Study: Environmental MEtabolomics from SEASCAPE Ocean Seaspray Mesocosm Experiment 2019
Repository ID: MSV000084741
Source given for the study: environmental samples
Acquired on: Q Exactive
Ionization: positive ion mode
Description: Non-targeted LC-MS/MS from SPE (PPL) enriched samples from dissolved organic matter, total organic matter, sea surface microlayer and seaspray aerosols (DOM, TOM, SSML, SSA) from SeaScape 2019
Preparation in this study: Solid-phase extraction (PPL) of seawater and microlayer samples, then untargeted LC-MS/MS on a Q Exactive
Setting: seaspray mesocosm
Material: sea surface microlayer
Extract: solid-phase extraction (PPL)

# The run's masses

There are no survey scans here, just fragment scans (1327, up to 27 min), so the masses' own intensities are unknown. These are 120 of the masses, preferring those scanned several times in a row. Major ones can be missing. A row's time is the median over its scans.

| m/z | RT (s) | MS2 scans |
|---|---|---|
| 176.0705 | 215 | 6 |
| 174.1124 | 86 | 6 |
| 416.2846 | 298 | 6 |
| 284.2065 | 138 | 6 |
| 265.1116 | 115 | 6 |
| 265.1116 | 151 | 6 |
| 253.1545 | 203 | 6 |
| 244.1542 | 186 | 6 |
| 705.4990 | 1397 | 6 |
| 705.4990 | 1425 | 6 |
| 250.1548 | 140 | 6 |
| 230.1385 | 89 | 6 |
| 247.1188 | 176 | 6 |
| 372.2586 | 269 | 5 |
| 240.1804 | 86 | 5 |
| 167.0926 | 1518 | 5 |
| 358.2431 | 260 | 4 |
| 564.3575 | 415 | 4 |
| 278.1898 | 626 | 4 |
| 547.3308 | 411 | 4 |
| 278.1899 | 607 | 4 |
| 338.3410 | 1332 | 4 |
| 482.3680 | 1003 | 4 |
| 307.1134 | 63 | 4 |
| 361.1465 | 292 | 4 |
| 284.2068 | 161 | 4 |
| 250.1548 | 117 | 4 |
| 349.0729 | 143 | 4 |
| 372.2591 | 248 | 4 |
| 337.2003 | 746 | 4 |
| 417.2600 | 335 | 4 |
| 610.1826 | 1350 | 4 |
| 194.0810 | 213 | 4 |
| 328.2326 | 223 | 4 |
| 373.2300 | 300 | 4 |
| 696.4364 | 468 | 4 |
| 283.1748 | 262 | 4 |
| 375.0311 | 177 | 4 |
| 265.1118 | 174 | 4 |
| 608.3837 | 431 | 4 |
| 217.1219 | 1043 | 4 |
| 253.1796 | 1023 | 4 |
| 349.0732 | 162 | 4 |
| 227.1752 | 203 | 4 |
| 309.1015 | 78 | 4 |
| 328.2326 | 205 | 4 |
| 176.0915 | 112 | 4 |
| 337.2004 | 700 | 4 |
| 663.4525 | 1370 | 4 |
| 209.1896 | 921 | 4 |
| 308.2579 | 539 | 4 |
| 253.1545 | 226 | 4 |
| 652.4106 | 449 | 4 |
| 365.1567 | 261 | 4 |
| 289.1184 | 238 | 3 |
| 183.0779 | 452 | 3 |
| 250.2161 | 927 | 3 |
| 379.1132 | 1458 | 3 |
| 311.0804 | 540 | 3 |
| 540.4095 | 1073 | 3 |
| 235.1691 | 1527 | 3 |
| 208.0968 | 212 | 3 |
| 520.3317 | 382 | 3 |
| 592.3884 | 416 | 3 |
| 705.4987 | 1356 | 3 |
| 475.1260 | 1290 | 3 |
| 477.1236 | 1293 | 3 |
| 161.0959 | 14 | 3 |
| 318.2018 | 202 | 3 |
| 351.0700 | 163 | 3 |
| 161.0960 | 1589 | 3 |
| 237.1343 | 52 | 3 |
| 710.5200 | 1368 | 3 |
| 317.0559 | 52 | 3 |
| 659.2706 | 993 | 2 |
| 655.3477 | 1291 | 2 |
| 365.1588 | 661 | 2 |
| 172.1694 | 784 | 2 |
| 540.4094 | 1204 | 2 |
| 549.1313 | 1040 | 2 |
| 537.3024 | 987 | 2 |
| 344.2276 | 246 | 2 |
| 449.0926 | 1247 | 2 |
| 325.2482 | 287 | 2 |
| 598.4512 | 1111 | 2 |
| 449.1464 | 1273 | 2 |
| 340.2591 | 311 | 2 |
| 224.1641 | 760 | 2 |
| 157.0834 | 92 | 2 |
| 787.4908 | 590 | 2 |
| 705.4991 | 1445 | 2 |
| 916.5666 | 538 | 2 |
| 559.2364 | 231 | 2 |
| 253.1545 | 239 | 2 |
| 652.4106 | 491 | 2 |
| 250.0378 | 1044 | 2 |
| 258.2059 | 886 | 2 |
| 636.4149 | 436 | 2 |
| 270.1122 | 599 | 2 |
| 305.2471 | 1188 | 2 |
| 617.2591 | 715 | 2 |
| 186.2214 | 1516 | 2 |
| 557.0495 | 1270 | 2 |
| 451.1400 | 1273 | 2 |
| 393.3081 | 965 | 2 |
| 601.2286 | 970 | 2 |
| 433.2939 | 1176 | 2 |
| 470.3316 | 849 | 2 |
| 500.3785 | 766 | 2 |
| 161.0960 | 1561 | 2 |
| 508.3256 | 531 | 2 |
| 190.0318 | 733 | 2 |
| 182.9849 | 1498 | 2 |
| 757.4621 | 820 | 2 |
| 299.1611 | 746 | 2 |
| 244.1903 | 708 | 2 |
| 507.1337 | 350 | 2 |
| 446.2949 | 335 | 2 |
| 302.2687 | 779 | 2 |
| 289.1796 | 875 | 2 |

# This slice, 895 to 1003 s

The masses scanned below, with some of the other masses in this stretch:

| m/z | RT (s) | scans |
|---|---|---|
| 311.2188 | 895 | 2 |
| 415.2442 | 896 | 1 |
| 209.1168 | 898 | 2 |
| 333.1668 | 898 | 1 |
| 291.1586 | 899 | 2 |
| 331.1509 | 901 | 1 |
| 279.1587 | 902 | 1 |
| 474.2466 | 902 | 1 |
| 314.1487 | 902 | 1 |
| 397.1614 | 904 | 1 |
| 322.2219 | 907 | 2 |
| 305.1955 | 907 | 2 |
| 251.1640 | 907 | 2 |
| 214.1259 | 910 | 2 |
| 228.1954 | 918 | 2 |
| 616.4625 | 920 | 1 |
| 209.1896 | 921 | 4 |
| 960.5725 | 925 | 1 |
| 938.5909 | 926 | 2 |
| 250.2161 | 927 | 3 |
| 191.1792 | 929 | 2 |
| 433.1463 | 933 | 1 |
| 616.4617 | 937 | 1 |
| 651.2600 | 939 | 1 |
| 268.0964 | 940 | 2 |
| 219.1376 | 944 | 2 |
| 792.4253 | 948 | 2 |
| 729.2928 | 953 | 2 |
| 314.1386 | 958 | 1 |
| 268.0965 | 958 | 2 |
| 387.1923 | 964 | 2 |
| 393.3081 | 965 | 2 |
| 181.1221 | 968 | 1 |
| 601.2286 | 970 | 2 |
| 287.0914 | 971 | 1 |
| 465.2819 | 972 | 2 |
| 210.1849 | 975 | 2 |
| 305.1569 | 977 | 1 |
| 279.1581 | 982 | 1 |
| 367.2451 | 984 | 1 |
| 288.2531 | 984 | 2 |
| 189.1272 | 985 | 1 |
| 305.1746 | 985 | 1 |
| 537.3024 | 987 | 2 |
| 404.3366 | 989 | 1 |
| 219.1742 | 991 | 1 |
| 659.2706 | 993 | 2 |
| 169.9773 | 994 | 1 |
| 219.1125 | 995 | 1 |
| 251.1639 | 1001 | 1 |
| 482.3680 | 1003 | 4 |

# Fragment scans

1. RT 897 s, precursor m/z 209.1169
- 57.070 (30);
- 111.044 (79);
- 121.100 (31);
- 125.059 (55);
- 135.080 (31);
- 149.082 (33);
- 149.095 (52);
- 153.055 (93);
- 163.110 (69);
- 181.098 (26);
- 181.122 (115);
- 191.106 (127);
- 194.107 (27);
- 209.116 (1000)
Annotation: Likely formula C12H16O3 ([M+H]+, ion C12H17O3+). Confidence 0.79.
Peaks:
  57.070 C4H9+
  111.044 C6H7O2+ loss of C6H10O
  121.100 C9H13+ loss of C3H4O3
  125.059 C7H9O2+ loss of C5H8O
  135.080 C9H11O+ loss of C3H6O2
  149.095 C10H13O+ loss of C2H4O2
  153.055 C8H9O3+ loss of C4H8
  181.122 C11H17O2+ loss of CO
  191.106 C12H15O2+ loss of H2O
  209.116 precursor

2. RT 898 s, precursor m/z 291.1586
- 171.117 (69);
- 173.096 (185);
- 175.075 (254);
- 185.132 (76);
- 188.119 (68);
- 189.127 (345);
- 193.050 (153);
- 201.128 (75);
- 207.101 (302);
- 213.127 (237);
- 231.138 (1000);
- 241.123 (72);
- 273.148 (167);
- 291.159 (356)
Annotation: Ion formula C17H23O4+; adduct and structure open. Confidence 0.99.
Peaks:
  171.117 C13H15+
  173.096 C12H13O+
  175.075 C11H11O2+
  185.132 C14H17+
  189.127 C13H17O+
  193.050 C10H9O4+ loss of C7H14
  207.101 C12H15O3+ loss of C5H8O
  213.127 C15H17O+ loss of C2H6O3
  231.138 C15H19O2+ loss of C2H4O2
  273.148 C17H21O3+ loss of H2O
  291.159 precursor

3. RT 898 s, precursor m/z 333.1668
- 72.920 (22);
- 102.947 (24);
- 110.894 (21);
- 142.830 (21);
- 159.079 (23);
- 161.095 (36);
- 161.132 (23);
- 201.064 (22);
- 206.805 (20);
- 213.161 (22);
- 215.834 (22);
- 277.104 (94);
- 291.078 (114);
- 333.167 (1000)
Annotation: Ion formula probably C17H26NaO5+.

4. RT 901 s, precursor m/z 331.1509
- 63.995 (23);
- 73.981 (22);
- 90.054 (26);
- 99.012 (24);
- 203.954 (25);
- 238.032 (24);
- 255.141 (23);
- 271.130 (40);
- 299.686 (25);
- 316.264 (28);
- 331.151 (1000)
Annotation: Ion formula probably C17H24NaO5+.

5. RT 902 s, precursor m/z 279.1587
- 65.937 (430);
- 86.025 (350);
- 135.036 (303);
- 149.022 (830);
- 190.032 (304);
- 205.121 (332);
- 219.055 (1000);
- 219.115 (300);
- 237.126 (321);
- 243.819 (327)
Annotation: Likely formula C16H22O4 ([M+H]+, ion C16H23O4+).

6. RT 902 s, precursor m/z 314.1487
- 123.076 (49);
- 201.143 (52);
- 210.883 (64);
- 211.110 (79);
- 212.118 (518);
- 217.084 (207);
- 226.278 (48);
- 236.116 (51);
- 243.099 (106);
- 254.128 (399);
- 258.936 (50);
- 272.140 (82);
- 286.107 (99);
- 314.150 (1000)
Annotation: Mass differences fit C2H4O2 to 254.128. Ranked ion formulas (unconfirmed): C17H20N3O3+, score 0.15. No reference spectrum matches.

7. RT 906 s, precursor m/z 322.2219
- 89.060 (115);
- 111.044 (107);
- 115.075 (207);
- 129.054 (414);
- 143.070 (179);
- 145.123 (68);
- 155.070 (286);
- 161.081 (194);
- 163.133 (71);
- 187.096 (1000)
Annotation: Ion formula C15H32NO6+; adduct and structure open. Confidence 1.00.
Peaks:
  89.060 C4H9O2+
  111.044 C6H7O2+
  115.075 C6H11O2+
  129.054 C6H9O3+
  143.070 C7H11O3+
  145.123 C8H17O2+
  155.070 C8H11O3+
  161.081 C7H13O4+
  163.133 C8H19O3+

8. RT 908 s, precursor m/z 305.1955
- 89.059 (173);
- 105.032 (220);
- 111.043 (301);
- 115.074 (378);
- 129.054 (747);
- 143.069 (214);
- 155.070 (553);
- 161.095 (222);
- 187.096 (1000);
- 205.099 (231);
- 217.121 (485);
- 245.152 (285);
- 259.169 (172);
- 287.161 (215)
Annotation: Ion formula probably C15H29O6+. Confidence 0.76.
Peaks:
  89.059 C4H9O2+
  105.032 C7H5O+
  111.043 C6H7O2+
  115.074 C6H11O2+
  129.054 C6H9O3+
  155.070 C8H11O3+
  161.095 C11H13O+
  187.096 C9H15O4+
Chance of each structure for C15H28O6 [M+H]+:
  CC(C)OCC(C)OCC(C)OC(=O)CCCCC(=O)O (0.06)
  CCCOCC(C)OCC(C)OC(=O)CCCCC(=O)O (0.05)
  6-oxo-6-[2-(2-propoxypropoxy)propoxy]hexanoic acid, CCCOC(C)COC(C)COC(=O)CCCCC(=O)O (0.04)
  none of these (0.85)

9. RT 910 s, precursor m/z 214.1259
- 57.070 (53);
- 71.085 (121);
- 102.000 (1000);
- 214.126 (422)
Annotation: Best structure, with high confidence: Octhilinone, CCCCCCCCn1sccc1=O (C11H19NOS, [M+H]+). Confidence 0.97.
Peaks:
  57.070 C4H9+ from *CCCC
  71.085 C5H11+ from *CCCCC
  102.000 C3H4NOS+
  214.126 precursor
Chance of each structure for C11H19NOS [M+H]+:
  Octhilinone, CCCCCCCCn1sccc1=O (0.97)
  none of these (0.03)

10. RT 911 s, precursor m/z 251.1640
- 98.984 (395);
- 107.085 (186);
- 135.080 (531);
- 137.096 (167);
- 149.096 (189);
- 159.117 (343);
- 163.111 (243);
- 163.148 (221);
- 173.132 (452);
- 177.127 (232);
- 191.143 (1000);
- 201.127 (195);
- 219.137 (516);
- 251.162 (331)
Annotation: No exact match. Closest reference: Methyl jasmonate, CCC=CCC1C(=O)CCC1CC(=O)OC ([M+H]+ 225.1485), shifted by +26.0157 (+C2H2). Ion C15H23O3+, neutral C15H22O3. Treat the relationship as a lead only.
Peaks:
  107.085 C8H11+
  135.080 C9H11O+
  137.096 C9H13O+
  149.096 C10H13O+
  159.117 C12H15+ loss of C3H8O3
  173.132 C13H17+ loss of C2H6O3
  177.127 C12H17O+ loss of C3H6O2
  191.143 C13H19O+ loss of C2H4O2
  201.127 C14H17O+
  219.137 C14H19O2+ loss of CH4O
  251.162 precursor

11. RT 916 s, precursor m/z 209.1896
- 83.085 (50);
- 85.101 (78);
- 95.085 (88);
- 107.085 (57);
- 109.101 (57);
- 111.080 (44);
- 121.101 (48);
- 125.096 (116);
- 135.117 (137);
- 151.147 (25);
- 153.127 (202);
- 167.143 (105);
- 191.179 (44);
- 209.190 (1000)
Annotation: Ion formula C14H25O+; adduct and structure open. Confidence 1.00.
Peaks:
  83.085 C6H11+
  85.101 C6H13+
  95.085 C7H11+
  107.085 C8H11+
  109.101 C8H13+
  111.080 C7H11O+ loss of C7H14
  121.101 C9H13+ loss of C5H12O
  125.096 C8H13O+ loss of C6H12
  135.117 C10H15+ loss of C4H10O
  151.147 C11H19+ loss of C3H6O
  153.127 C10H17O+ loss of C4H8
  167.143 C11H19O+ loss of C3H6
  191.179 C14H23+ loss of H2O
  209.190 precursor

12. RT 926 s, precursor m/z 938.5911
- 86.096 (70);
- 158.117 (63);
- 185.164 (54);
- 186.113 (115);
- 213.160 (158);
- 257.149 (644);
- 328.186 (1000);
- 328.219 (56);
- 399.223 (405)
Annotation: Small ions: 158.117 C8H16NO2+, 86.096 C5H12N+. No formula scored well. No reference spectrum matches.

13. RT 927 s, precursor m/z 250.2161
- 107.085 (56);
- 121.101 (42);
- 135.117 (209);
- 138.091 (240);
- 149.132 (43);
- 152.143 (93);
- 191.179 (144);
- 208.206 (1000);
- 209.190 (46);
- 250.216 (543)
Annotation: Ion formula C16H28NO+; adduct and structure open. Confidence 0.99.
Peaks:
  107.085 C8H11+
  121.101 C9H13+
  135.117 C10H15+
  138.091 C8H12NO+
  149.132 C11H17+
  152.143 C10H18N+ loss of C6H10O
  191.179 C14H23+ loss of C2H5NO
  208.206 C14H26N+ loss of C2H2O
  209.190 C14H25O+ loss of C2H3N
  250.216 precursor

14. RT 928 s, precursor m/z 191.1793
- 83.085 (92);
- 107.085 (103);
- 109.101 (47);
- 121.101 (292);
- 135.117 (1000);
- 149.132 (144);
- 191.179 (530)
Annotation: Ion formula C14H23+; adduct and structure open. Confidence 1.00.
Peaks:
  83.085 C6H11+
  107.085 C8H11+ loss of C6H12
  109.101 C8H13+ loss of C6H10
  121.101 C9H13+ loss of C5H10
  135.117 C10H15+ loss of C4H8
  149.132 C11H17+ loss of C3H6
  191.179 precursor

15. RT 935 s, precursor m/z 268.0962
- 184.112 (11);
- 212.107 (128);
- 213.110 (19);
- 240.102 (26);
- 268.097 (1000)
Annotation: Ion formula C16H14NO3+; adduct and structure open. Confidence 0.99. Likely class: Coumarins and derivatives.
Peaks:
  184.112 C13H14N+ loss of C3O3
  212.107 C14H14NO+ loss of C2O2
  240.102 C15H14NO2+ loss of CO
  268.097 precursor

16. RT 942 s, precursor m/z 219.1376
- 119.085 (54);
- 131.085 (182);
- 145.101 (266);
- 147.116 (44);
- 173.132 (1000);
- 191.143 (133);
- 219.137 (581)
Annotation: Ion formula C14H19O2+; adduct and structure open. Confidence 1.00.
Peaks:
  119.085 C9H11+
  131.085 C10H11+ loss of C4H8O2
  145.101 C11H13+ loss of C3H6O2
  147.116 C11H15+ loss of C3H4O2
  173.132 C13H17+ loss of CH2O2
  191.143 C13H19O+ loss of CO
  219.137 precursor

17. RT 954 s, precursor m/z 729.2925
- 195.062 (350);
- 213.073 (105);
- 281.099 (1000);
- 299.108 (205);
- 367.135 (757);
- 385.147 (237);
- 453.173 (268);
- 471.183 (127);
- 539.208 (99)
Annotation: Likely formula C32H50O17 ([M+Na]+, ion C32H50NaO17+). Confidence 0.98. Likely class: Carboxylic acids and derivatives.
Peaks:
  195.062 C8H12NaO4+
  213.073 C8H14NaO5+
  281.099 C12H18NaO6+
  367.135 C16H24NaO8+
  385.147 C16H26NaO9+
  539.208 C24H36NaO12+
Chance of each structure for C32H50O17 [M+Na]+:
  CC(O)CC(=O)OC(C)CC(=O)OC(C)CC(=O)OC(C)CC(=O)OC(C)CC(=O)OC(C)CC(=O)OC(C)CC(=O)OC(C)CC(=O)O (in silico) (0.23)
  none of these (0.77)

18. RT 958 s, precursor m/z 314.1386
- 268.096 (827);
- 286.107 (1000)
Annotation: Ion formula C18H20NO4+; adduct and structure open. Confidence 1.00.
Peaks:
  268.096 C16H14NO3+ loss of C2H6O
  286.107 C16H16NO4+ loss of C2H4

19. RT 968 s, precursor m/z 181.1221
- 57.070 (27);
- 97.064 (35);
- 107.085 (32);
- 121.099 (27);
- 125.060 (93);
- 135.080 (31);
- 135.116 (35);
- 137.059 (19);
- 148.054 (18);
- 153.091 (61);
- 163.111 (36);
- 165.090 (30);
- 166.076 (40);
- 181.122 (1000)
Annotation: Likely formula C11H16O2 ([M+H]+, ion C11H17O2+). Confidence 0.71.
Peaks:
  57.070 C4H9+
  97.064 C6H9O+ loss of C5H8O
  107.085 C8H11+ loss of C3H6O2
  125.060 C7H9O2+ loss of C4H8
  135.080 C9H11O+ loss of C2H6O
  135.116 C10H15+ loss of CH2O2
  137.059 C8H9O2+ loss of C3H8
  153.091 C9H13O2+ loss of C2H4
  163.111 C11H15O+ loss of H2O
  165.090 C10H13O2+ loss of CH4
  181.122 precursor

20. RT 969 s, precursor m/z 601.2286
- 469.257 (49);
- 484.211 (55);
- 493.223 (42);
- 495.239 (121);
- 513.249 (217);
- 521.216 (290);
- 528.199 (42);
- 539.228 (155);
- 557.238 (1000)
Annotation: Likely formula C32H32N4O8 ([M+H]+, ion C32H33N4O8+). Confidence 0.93. Likely class: Tetrapyrroles and derivatives.
Peaks:
  469.257 C29H33N4O2+
  484.211 C30H30NO5+
  493.223 C30H29N4O3+
  495.239 C30H31N4O3+
  513.249 C30H33N4O4+ loss of C2O4
  528.199 C31H30NO7+ loss of CH3N3O
  539.228 C31H31N4O5+ loss of CH2O3
  557.238 C31H33N4O6+ loss of CO2

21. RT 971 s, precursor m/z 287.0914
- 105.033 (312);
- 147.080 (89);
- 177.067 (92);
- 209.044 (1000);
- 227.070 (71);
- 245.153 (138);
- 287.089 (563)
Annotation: Mass differences fit C6H6 to 209.044. Ranked ion formulas (unconfirmed): C16H15O5+, score 0.72. If right, neutral C16H14O5, [M+H]+. Assuming C16H15O5+: assigned product ions: 227.070 C14H11O3+, 209.044 C10H9O5+, 147.080 C10H11O+, 105.033 C7H5O+. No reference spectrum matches.

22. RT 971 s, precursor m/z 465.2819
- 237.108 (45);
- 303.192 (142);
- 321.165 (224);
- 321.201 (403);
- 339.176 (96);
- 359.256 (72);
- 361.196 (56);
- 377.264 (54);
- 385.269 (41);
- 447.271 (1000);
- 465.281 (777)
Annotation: Likely formula C24H42O7 ([M+Na]+, ion C24H42NaO7+). Confidence 0.98.
Peaks:
  303.192 C17H28NaO3+
  339.176 C16H28NaO6+
  377.264 C21H38NaO4+ loss of C3H4O3
  385.269 C23H38NaO3+ loss of CH4O4
  447.271 C24H40NaO6+ loss of H2O
  465.281 precursor

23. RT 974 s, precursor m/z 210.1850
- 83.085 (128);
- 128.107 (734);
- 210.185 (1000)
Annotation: Likely formula C13H23NO ([M+H]+, ion C13H24NO+). Confidence 0.97.
Peaks:
  83.085 C6H11+
  128.107 C7H14NO+ loss of C6H10
  210.185 precursor
Chance of each structure for C13H23NO [M+H]+:
  N,N-dicyclohexylformamide, O=CN(C1CCCCC1)C1CCCCC1 (0.40)
  N-cyclohexylcyclohexanecarboxamide, O=C(NC1CCCCC1)C1CCCCC1 (0.07)
  none of these (0.53)

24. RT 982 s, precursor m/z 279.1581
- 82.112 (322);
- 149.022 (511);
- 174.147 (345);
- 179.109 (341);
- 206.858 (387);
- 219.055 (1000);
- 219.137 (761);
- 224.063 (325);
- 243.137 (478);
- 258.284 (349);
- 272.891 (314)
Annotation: Ion formula probably C16H23O4+.

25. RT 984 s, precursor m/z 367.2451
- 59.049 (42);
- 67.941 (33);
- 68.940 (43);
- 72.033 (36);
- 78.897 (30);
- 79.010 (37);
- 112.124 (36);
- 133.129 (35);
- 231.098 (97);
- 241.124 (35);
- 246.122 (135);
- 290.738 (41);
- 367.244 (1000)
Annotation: Ion formula probably C19H36NaO5+. Another ion of the same compound would help confirm this.

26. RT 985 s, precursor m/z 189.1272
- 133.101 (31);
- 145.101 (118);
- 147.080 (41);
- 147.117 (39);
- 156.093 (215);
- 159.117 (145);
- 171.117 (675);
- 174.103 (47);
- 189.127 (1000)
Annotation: Ion formula C13H17O+; adduct and structure open. Confidence 1.00.
Peaks:
  133.101 C10H13+ loss of C3H4O
  145.101 C11H13+ loss of C2H4O
  147.080 C10H11O+ loss of C3H6
  147.117 C11H15+ loss of C2H2O
  156.093 C12H12+•
  159.117 C12H15+ loss of CH2O
  171.117 C13H15+ loss of H2O
  189.127 precursor

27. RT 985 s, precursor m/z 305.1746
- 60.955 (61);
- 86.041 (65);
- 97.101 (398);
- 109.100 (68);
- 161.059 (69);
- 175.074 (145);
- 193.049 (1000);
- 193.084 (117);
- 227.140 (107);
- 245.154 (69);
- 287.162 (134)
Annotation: Ion formula C18H25O4+; adduct and structure open. Confidence 0.96.
Peaks:
  97.101 C7H13+
  161.059 C10H9O2+
  193.049 C10H9O4+
  245.154 C16H21O2+ loss of C2H4O2
  287.162 C18H23O3+ loss of H2O

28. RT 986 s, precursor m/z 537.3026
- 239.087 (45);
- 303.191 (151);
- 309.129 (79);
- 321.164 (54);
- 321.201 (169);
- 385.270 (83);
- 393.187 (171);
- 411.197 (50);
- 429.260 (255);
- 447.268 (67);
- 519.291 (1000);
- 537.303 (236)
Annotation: Likely formula C27H46O9 ([M+Na]+, ion C27H46NaO9+). Confidence 0.99.
Peaks:
  303.191 C17H28NaO3+
  385.270 C23H38NaO3+
  393.187 C19H30NaO7+
  411.197 C19H32NaO8+
  429.260 C24H38NaO5+
  519.291 C27H44NaO8+ loss of H2O
  537.303 precursor

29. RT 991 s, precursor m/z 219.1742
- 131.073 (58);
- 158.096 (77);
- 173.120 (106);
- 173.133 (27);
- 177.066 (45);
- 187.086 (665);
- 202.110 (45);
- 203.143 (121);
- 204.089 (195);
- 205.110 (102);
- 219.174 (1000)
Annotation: Ion formula probably C15H23O+.

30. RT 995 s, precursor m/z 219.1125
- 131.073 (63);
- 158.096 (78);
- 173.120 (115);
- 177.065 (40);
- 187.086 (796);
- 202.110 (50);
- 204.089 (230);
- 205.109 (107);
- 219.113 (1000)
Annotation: Likely formula C12H14N2O2 ([M+H]+, ion C12H15N2O2+). Confidence 0.95.
Peaks:
  158.096 C11H12N+ loss of CH3NO2
  177.065 C9H9N2O2+ loss of C3H6
  187.086 C11H11N2O+ loss of CH4O
  204.089 C11H12N2O2+•
  219.113 precursor
Chance of each structure for C12H14N2O2 [M+H]+:
  2,2,4-trimethyl-6-nitro-1H-quinoline, CC1=CC(C)(C)Nc2ccc([N+](=O)[O-])cc21 (0.31)
  2,2,4-trimethyl-7-nitro-1H-quinoline, CC1=CC(C)(C)Nc2cc([N+](=O)[O-])ccc21 (0.21)
  1,3,3-trimethyl-2-methylidene-5-nitroindole, C=C1N(C)c2ccc([N+](=O)[O-])cc2C1(C)C (0.06)
  none of these (0.42)

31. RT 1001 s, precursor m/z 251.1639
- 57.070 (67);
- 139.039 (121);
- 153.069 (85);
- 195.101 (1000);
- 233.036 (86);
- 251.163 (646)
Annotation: Ion formula C15H23O3+; adduct and structure open. Confidence 1.00.
Peaks:
  57.070 C4H9+
  139.039 C7H7O3+
  153.069 C12H9+
  195.101 C11H15O3+ loss of C4H8
  251.163 precursor

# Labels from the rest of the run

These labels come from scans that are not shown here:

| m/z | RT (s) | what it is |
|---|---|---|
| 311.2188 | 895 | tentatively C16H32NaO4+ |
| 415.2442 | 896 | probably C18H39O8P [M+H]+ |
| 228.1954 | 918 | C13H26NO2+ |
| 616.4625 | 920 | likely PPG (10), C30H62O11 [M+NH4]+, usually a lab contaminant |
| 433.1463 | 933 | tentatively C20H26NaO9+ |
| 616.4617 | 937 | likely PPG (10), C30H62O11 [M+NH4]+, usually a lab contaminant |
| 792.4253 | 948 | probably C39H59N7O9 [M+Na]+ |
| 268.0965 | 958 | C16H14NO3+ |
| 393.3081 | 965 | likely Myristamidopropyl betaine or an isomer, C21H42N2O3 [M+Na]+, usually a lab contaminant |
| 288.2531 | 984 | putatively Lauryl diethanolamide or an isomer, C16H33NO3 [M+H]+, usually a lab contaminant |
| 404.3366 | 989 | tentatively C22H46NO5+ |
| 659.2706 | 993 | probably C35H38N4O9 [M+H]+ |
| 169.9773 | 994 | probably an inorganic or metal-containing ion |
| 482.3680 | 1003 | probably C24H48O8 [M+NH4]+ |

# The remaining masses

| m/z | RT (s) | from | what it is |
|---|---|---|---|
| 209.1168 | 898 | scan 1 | probably C12H16O3 [M+H]+ |
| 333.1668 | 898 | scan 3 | tentatively C17H26NaO5+ |
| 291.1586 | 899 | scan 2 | C17H23O4+ |
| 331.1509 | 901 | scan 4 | tentatively C17H24NaO5+ |
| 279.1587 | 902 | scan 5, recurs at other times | probably C16H22O4 [M+H]+ (perhaps background, or a peak's tail) |
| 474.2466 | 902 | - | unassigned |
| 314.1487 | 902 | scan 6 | unassigned |
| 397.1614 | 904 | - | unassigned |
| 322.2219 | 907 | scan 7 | C15H32NO6+ |
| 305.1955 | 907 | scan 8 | tentatively C15H29O6+ |
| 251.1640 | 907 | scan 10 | probably C15H22O3 [M+H]+ |
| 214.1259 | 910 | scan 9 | Octhilinone, C11H19NOS [M+H]+, usually a lab contaminant |
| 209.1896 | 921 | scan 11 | C14H25O+ |
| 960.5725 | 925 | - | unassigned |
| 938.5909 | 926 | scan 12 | unassigned |
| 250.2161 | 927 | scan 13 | C16H28NO+ |
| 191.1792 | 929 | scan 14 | C14H23+ |
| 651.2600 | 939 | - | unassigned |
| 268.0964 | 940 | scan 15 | C16H14NO3+ |
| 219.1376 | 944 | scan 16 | C14H19O2+ |
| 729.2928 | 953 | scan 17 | probably C32H50O17 [M+Na]+ |
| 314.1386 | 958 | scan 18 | C18H20NO4+ |
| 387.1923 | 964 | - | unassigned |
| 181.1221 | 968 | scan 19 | probably C11H16O2 [M+H]+ |
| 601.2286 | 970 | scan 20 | probably C32H32N4O8 [M+H]+ |
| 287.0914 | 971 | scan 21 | unassigned |
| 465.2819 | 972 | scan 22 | probably C24H42O7 [M+Na]+ |
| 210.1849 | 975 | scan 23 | probably C13H23NO [M+H]+ |
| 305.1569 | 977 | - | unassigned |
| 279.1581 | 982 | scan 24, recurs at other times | tentatively C16H23O4+ (perhaps background, or a peak's tail) |
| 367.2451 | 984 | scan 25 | tentatively C19H36NaO5+ |
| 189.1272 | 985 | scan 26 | C13H17O+ |
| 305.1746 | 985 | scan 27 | C18H25O4+ |
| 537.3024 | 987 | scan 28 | probably C27H46O9 [M+Na]+ |
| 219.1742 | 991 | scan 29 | tentatively C15H23O+ |
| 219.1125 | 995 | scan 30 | probably C12H14N2O2 [M+H]+ |
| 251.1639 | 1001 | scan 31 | C15H23O3+ |